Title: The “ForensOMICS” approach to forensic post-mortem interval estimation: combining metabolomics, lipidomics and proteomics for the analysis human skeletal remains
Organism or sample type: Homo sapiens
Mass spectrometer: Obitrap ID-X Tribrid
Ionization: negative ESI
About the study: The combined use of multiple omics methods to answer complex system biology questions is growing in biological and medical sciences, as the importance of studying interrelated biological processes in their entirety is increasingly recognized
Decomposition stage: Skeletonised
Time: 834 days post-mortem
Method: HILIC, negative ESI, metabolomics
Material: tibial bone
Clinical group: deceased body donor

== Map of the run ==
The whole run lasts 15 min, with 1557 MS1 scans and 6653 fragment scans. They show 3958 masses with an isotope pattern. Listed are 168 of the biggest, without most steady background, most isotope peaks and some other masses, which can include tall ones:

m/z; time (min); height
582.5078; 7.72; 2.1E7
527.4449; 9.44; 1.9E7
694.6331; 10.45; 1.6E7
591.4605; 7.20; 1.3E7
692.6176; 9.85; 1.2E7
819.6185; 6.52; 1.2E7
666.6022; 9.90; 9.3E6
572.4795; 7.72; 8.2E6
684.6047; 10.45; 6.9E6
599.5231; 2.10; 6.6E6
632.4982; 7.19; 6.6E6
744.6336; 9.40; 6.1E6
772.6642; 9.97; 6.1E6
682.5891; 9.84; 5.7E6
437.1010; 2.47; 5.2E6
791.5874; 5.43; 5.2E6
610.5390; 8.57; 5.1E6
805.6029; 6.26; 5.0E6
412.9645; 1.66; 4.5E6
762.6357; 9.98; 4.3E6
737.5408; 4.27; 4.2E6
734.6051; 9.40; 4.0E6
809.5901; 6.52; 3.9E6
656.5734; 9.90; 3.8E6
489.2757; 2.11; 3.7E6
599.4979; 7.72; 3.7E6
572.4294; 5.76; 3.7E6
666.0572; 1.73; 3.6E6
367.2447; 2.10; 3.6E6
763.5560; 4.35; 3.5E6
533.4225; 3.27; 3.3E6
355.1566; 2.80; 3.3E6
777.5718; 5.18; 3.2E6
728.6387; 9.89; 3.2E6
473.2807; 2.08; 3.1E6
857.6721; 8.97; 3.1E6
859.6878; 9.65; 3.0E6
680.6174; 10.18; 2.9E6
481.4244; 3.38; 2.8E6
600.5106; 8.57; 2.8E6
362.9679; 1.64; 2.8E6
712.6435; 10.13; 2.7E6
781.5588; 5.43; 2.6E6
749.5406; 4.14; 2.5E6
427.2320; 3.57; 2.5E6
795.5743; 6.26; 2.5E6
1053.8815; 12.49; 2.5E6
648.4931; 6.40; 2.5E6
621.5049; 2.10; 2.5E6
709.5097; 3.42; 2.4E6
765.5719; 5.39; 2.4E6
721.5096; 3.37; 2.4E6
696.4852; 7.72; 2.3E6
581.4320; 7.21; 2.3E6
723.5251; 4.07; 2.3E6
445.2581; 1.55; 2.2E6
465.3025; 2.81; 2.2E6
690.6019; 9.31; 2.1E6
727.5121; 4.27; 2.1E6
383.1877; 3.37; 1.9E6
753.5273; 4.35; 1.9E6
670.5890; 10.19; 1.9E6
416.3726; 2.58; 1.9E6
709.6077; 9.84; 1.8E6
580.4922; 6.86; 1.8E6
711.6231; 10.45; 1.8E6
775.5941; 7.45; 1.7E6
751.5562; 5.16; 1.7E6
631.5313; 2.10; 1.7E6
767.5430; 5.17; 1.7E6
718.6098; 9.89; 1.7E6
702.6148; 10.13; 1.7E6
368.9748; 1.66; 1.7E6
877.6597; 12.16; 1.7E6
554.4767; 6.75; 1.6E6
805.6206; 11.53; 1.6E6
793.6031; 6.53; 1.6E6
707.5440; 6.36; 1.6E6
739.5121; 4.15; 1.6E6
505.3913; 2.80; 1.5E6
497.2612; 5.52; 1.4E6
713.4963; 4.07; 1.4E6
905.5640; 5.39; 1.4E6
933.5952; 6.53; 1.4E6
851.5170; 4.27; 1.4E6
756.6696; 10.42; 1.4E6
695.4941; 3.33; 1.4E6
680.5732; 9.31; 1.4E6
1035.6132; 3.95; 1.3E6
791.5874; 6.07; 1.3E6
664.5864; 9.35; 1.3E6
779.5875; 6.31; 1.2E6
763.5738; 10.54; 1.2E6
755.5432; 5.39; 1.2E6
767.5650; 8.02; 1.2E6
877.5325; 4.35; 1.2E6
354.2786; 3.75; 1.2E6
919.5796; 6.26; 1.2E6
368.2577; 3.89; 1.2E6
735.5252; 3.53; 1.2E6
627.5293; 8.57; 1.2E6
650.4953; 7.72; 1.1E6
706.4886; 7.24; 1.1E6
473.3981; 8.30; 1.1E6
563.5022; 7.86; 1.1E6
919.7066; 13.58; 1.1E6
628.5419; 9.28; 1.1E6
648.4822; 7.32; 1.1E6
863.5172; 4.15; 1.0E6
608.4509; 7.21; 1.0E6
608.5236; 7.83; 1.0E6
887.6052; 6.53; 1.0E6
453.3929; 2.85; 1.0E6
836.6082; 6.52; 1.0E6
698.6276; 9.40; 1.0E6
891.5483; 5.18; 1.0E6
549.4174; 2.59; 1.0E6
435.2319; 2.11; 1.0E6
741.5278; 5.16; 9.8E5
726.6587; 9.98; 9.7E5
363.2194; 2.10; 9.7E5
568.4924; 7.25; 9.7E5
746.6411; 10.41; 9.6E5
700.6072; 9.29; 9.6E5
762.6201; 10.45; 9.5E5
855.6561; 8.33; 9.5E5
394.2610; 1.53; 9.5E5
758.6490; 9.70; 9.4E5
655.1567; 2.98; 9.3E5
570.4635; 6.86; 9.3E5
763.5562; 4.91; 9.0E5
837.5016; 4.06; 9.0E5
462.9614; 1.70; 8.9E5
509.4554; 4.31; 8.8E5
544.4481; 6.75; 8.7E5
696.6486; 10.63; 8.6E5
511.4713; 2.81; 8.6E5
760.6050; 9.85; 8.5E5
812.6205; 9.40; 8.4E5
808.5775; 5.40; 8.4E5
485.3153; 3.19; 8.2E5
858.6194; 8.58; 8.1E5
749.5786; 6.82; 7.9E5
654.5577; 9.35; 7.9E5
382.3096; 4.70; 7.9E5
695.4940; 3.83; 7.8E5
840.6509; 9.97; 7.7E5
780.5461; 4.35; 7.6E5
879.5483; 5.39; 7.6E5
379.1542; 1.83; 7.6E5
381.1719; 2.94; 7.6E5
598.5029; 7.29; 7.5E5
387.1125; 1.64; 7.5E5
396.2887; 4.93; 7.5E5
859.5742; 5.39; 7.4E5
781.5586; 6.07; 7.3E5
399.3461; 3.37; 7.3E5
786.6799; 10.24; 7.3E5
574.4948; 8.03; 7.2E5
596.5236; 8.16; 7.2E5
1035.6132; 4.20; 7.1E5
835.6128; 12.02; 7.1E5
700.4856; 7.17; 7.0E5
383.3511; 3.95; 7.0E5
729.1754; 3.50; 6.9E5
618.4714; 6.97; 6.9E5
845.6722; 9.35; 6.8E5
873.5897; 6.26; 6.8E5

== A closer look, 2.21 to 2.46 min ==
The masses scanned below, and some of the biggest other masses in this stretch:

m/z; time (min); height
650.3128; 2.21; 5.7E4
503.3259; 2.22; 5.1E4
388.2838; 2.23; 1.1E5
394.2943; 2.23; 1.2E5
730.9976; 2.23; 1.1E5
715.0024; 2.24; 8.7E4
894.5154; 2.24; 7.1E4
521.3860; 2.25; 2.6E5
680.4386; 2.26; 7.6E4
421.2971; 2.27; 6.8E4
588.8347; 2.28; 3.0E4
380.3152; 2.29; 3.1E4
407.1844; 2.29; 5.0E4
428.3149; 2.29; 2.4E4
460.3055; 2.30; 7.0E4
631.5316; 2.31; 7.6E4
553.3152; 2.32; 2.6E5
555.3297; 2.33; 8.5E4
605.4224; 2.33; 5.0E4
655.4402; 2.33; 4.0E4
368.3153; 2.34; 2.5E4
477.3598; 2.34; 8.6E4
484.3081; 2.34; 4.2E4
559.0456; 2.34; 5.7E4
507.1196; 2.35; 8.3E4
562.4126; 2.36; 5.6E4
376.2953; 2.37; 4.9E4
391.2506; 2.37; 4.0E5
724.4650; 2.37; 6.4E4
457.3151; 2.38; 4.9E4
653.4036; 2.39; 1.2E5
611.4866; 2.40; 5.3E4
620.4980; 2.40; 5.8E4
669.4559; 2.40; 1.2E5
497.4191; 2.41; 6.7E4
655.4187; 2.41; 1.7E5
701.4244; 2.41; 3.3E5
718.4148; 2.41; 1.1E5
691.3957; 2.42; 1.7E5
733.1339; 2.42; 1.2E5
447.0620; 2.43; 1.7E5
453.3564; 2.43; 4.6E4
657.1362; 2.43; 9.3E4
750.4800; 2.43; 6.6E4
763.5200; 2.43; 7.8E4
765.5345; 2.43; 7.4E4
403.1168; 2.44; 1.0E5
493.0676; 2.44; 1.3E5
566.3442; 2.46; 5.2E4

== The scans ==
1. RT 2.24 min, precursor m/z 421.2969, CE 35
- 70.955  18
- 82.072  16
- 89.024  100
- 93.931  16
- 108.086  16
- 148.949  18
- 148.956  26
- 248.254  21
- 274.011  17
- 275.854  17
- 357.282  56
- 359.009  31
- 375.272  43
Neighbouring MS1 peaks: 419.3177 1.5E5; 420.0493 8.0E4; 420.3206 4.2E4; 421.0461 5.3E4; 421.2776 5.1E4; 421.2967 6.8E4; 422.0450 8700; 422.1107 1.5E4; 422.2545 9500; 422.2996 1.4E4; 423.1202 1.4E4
Mass differences fit CH2O2 + H2O to 357.282. No formula scored well. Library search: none. The spectrum may be mixed.

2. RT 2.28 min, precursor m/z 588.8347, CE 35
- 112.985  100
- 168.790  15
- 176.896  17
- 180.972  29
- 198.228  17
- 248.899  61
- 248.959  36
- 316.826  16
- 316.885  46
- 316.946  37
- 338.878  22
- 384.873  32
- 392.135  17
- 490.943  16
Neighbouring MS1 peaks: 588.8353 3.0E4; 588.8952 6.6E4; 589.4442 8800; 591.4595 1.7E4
Likely inorganic or metal-containing ion. (p = 0.80) The spectrum may be mixed.

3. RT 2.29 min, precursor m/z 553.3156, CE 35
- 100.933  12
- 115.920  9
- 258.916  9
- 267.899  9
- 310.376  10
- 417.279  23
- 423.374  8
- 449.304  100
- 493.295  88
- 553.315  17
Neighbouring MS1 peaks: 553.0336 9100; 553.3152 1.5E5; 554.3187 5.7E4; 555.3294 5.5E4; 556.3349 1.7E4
Best ion formula, uncertain: C33H45O7-. (p = 0.81).
Assigned peaks:
- 417.279 = C29H37O2-
- 449.304 = C30H41O3-
- 493.295 = C31H41O5- (C2H4O2 lost)
- 553.315 = C33H45O7- precursor

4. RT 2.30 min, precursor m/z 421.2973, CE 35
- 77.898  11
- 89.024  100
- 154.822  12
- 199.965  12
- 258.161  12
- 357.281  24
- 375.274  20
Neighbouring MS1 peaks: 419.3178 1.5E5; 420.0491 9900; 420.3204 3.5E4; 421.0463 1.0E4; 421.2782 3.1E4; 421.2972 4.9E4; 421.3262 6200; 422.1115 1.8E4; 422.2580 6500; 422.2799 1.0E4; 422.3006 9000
Mass differences fit CH2O2 + H2O to 357.281. No formula scored well. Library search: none.

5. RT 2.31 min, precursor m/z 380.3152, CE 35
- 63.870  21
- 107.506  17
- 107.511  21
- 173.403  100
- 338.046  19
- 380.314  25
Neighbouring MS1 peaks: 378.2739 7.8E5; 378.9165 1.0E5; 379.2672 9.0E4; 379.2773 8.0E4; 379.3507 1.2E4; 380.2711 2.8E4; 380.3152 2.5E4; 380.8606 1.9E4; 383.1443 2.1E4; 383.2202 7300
Best ion formula, uncertain: C23H42NO3-. A better scan would help confirm this. Much of the strong signal is not assigned to this ion. The spectrum may be mixed.

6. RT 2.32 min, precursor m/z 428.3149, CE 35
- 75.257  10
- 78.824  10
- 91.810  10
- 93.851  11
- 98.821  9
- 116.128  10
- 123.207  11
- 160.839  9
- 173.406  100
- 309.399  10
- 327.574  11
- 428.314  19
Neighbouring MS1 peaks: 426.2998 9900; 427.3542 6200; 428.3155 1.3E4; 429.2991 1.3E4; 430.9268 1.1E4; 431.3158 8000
Ion formula C27H42NO3-; adduct and structure open. A better scan would help confirm this. Much of the strong signal is not assigned to this ion.

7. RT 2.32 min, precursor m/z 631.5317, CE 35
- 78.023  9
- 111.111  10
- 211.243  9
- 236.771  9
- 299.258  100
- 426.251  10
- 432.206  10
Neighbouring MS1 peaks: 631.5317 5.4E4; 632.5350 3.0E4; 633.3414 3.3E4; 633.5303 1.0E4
Candidate ion formulas, none certain: C40H71O5-, score 0.40. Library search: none.

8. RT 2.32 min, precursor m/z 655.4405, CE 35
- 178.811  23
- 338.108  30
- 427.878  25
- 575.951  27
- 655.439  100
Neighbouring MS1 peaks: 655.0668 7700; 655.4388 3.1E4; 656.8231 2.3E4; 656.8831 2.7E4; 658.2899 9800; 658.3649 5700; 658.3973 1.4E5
Ion formula C36H63O10-; adduct and structure open. A better scan would help confirm this.

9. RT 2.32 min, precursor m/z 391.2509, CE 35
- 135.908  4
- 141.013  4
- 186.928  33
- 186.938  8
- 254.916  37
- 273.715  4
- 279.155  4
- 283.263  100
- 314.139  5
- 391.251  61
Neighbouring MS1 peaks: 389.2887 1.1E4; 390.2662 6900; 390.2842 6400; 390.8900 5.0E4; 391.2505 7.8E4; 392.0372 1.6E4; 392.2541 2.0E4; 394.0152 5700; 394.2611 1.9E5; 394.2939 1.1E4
Ion C20H39O5S-, likely [M-H]- of C20H40O5S; structure open. (p = 0.74).
Ranked candidates for C20H40O5S [M-H]-:
- 2-octadecanoyloxyethanesulfonic acid, CCCCCCCCCCCCCCCCCC(=O)OCCS(=O)(=O)O: 31%
- none of these: 69%
Assigned peaks:
- 283.263 = C18H35O2-
- 391.251 = C20H39O5S- precursor

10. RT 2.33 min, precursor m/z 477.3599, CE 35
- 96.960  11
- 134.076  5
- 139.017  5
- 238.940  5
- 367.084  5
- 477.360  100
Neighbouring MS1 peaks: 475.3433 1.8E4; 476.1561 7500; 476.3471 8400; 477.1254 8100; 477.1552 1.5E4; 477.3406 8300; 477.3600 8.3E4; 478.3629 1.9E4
Best ion formula, uncertain: C29H49O5-. This ion alone may not settle the call.

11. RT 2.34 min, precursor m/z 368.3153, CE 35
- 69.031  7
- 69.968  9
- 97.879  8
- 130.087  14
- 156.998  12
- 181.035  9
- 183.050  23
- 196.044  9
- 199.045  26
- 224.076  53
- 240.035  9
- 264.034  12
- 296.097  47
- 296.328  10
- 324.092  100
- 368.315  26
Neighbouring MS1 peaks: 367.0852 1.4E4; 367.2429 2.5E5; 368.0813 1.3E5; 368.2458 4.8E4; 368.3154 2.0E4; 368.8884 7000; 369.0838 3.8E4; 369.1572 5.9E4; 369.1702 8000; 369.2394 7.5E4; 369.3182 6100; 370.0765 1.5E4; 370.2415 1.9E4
Ion formula C22H42NO3-; adduct and structure open. A better scan would help confirm this. Much of the strong signal is not assigned to this ion. The spectrum may be mixed.

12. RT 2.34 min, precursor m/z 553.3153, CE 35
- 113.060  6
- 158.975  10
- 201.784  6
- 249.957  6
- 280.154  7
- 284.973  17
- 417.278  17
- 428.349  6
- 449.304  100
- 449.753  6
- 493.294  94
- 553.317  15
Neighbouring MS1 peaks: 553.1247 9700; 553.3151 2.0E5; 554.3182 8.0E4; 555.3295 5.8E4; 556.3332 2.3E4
Best ion formula, uncertain: C33H45O7-. (p = 0.81).
Assigned peaks:
- 113.060 = C6H9O2-
- 417.278 = C29H37O2-
- 449.304 = C30H41O3-
- 493.294 = C31H41O5- (C2H4O2 lost)
- 553.317 = C33H45O7- precursor

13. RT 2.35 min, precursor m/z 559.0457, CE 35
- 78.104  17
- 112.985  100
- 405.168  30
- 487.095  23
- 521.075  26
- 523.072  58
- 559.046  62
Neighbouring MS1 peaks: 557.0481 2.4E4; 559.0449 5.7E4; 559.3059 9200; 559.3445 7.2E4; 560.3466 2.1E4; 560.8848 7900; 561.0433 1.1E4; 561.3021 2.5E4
Best ion formula, uncertain: C25H28BrCl2O5-. The selected precursor is its M+2 isotope peak. The spectrum may be mixed.

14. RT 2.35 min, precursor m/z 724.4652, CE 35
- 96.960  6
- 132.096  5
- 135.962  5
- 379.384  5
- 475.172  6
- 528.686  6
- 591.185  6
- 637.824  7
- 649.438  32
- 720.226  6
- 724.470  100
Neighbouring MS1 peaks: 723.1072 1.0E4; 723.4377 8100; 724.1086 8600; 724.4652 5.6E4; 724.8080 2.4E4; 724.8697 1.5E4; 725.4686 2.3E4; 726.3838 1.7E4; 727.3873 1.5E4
Candidate ion formulas, none certain: C36H72NO9P2-, score 0.26. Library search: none.

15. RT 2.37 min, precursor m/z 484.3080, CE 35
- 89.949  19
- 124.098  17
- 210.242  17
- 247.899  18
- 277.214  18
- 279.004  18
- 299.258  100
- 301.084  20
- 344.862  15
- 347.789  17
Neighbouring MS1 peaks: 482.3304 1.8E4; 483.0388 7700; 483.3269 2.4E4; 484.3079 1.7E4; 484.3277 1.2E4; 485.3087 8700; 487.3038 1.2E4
Candidate ion formulas, none certain: C29H42NO5-, score 0.08. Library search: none.

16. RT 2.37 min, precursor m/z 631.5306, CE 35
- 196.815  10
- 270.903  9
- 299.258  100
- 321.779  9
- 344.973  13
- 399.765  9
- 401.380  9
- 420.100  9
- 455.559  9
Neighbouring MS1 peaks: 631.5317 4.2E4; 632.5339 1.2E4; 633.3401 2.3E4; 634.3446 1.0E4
Candidate ion formulas, none certain: C40H71O5-, score 0.17. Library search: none.

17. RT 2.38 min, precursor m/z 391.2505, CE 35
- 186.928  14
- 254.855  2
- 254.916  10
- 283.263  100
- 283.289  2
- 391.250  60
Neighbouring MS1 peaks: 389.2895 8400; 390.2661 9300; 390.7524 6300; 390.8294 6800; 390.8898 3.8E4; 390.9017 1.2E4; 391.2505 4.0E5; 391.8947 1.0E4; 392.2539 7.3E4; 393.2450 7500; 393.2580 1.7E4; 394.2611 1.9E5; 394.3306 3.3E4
Ion C20H39O5S-, likely [M-H]- of C20H40O5S; structure open. (p = 0.74).
Ranked candidates for C20H40O5S [M-H]-:
- 2-octadecanoyloxyethanesulfonic acid, CCCCCCCCCCCCCCCCCC(=O)OCCS(=O)(=O)O: 31%
- none of these: 69%
Assigned peaks:
- 283.263 = C18H35O2-
- 391.250 = C20H39O5S- precursor

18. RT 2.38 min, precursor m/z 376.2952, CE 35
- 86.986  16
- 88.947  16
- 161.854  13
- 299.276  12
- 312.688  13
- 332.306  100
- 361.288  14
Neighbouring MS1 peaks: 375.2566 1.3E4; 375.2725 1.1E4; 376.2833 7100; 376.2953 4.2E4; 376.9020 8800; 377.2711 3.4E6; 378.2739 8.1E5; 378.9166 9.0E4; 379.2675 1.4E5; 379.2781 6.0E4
Mass differences fit CO2 to 332.306. No formula scored well. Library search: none.

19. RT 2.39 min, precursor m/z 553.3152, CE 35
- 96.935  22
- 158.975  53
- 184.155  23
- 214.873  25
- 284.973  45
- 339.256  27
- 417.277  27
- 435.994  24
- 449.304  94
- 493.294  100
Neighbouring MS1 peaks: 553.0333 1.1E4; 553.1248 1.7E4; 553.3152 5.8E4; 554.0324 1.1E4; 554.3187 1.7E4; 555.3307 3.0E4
Best ion formula, uncertain: C26H50O10P-. This ion alone may not settle the call. (p = 0.60).
Assigned peaks:
- 417.277 = C22H42O5P-
- 449.304 = C23H46O6P-
- 493.294 = C24H46O8P- (C2H4O2 lost)

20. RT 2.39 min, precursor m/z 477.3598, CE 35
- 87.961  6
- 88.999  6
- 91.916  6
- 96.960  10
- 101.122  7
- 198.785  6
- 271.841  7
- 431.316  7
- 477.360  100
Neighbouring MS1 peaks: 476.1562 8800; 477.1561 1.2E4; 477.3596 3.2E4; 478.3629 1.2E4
Best ion formula, uncertain: C29H49O5-. This ion alone may not settle the call.

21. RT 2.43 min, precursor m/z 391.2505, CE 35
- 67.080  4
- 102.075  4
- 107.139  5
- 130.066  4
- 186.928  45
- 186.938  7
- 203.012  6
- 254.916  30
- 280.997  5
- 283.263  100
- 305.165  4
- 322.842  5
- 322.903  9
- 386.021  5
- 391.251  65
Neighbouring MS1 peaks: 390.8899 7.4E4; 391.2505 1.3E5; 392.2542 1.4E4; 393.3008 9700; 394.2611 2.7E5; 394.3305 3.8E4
Ion C20H39O5S-, likely [M-H]- of C20H40O5S; structure open. (p = 0.72).
Ranked candidates for C20H40O5S [M-H]-:
- 2-octadecanoyloxyethanesulfonic acid, CCCCCCCCCCCCCCCCCC(=O)OCCS(=O)(=O)O: 31%
- none of these: 69%
Assigned peaks:
- 283.263 = C18H35O2-
- 391.251 = C20H39O5S- precursor

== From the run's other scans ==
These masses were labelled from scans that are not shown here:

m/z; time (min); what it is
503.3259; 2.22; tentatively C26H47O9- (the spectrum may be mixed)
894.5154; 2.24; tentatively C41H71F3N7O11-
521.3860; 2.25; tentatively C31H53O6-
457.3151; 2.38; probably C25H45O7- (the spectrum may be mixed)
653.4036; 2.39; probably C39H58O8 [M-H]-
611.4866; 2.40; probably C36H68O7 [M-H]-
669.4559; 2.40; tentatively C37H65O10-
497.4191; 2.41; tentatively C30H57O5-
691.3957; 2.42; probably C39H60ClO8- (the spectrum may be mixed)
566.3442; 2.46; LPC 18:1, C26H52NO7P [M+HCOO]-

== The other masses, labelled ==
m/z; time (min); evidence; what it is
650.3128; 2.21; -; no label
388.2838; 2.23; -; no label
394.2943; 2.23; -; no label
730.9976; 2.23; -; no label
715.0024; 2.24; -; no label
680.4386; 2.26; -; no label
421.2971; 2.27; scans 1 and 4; no label
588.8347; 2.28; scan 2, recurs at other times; probably an inorganic or metal-containing ion (perhaps background, or a peak's tail)
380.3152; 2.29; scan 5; tentatively C23H42NO3- (the spectrum may be mixed)
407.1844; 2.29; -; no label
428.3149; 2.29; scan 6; probably C27H42NO3- (the spectrum may be mixed)
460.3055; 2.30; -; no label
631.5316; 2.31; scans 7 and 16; no label
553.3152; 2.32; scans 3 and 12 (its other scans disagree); tentatively C33H45O7-
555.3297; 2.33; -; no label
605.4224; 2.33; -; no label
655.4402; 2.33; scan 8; probably C36H63O10-
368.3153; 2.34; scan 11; probably C22H42NO3- (the spectrum may be mixed)
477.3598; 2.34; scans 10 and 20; tentatively C29H49O5-
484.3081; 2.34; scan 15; no label
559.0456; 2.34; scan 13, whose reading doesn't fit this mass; no label
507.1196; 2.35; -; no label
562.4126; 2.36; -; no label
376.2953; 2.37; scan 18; no label
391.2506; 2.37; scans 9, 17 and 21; probably C20H40O5S [M-H]-
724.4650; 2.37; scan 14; no label
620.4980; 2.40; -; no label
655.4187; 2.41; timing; probably [M-H]- of the molecule that gives 691.3957 (C39H60O8)
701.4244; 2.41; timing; probably [M+HCOO]- of the molecule that gives 691.3957 (C39H60O8)
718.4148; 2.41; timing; probably [M+NO3]- of the molecule that gives 691.3957 (C39H60O8)
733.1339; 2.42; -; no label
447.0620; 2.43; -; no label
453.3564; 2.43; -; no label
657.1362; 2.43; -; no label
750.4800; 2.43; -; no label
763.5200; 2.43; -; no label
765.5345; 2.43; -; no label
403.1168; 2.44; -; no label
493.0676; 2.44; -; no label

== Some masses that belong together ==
- At 2.42 min, 4 masses probably come from one molecule, C39H60O8: 691.3957 [M+Cl]-, 655.4187 [M-H]-, 701.4244 [M+HCOO]- and 718.4148 [M+NO3]-.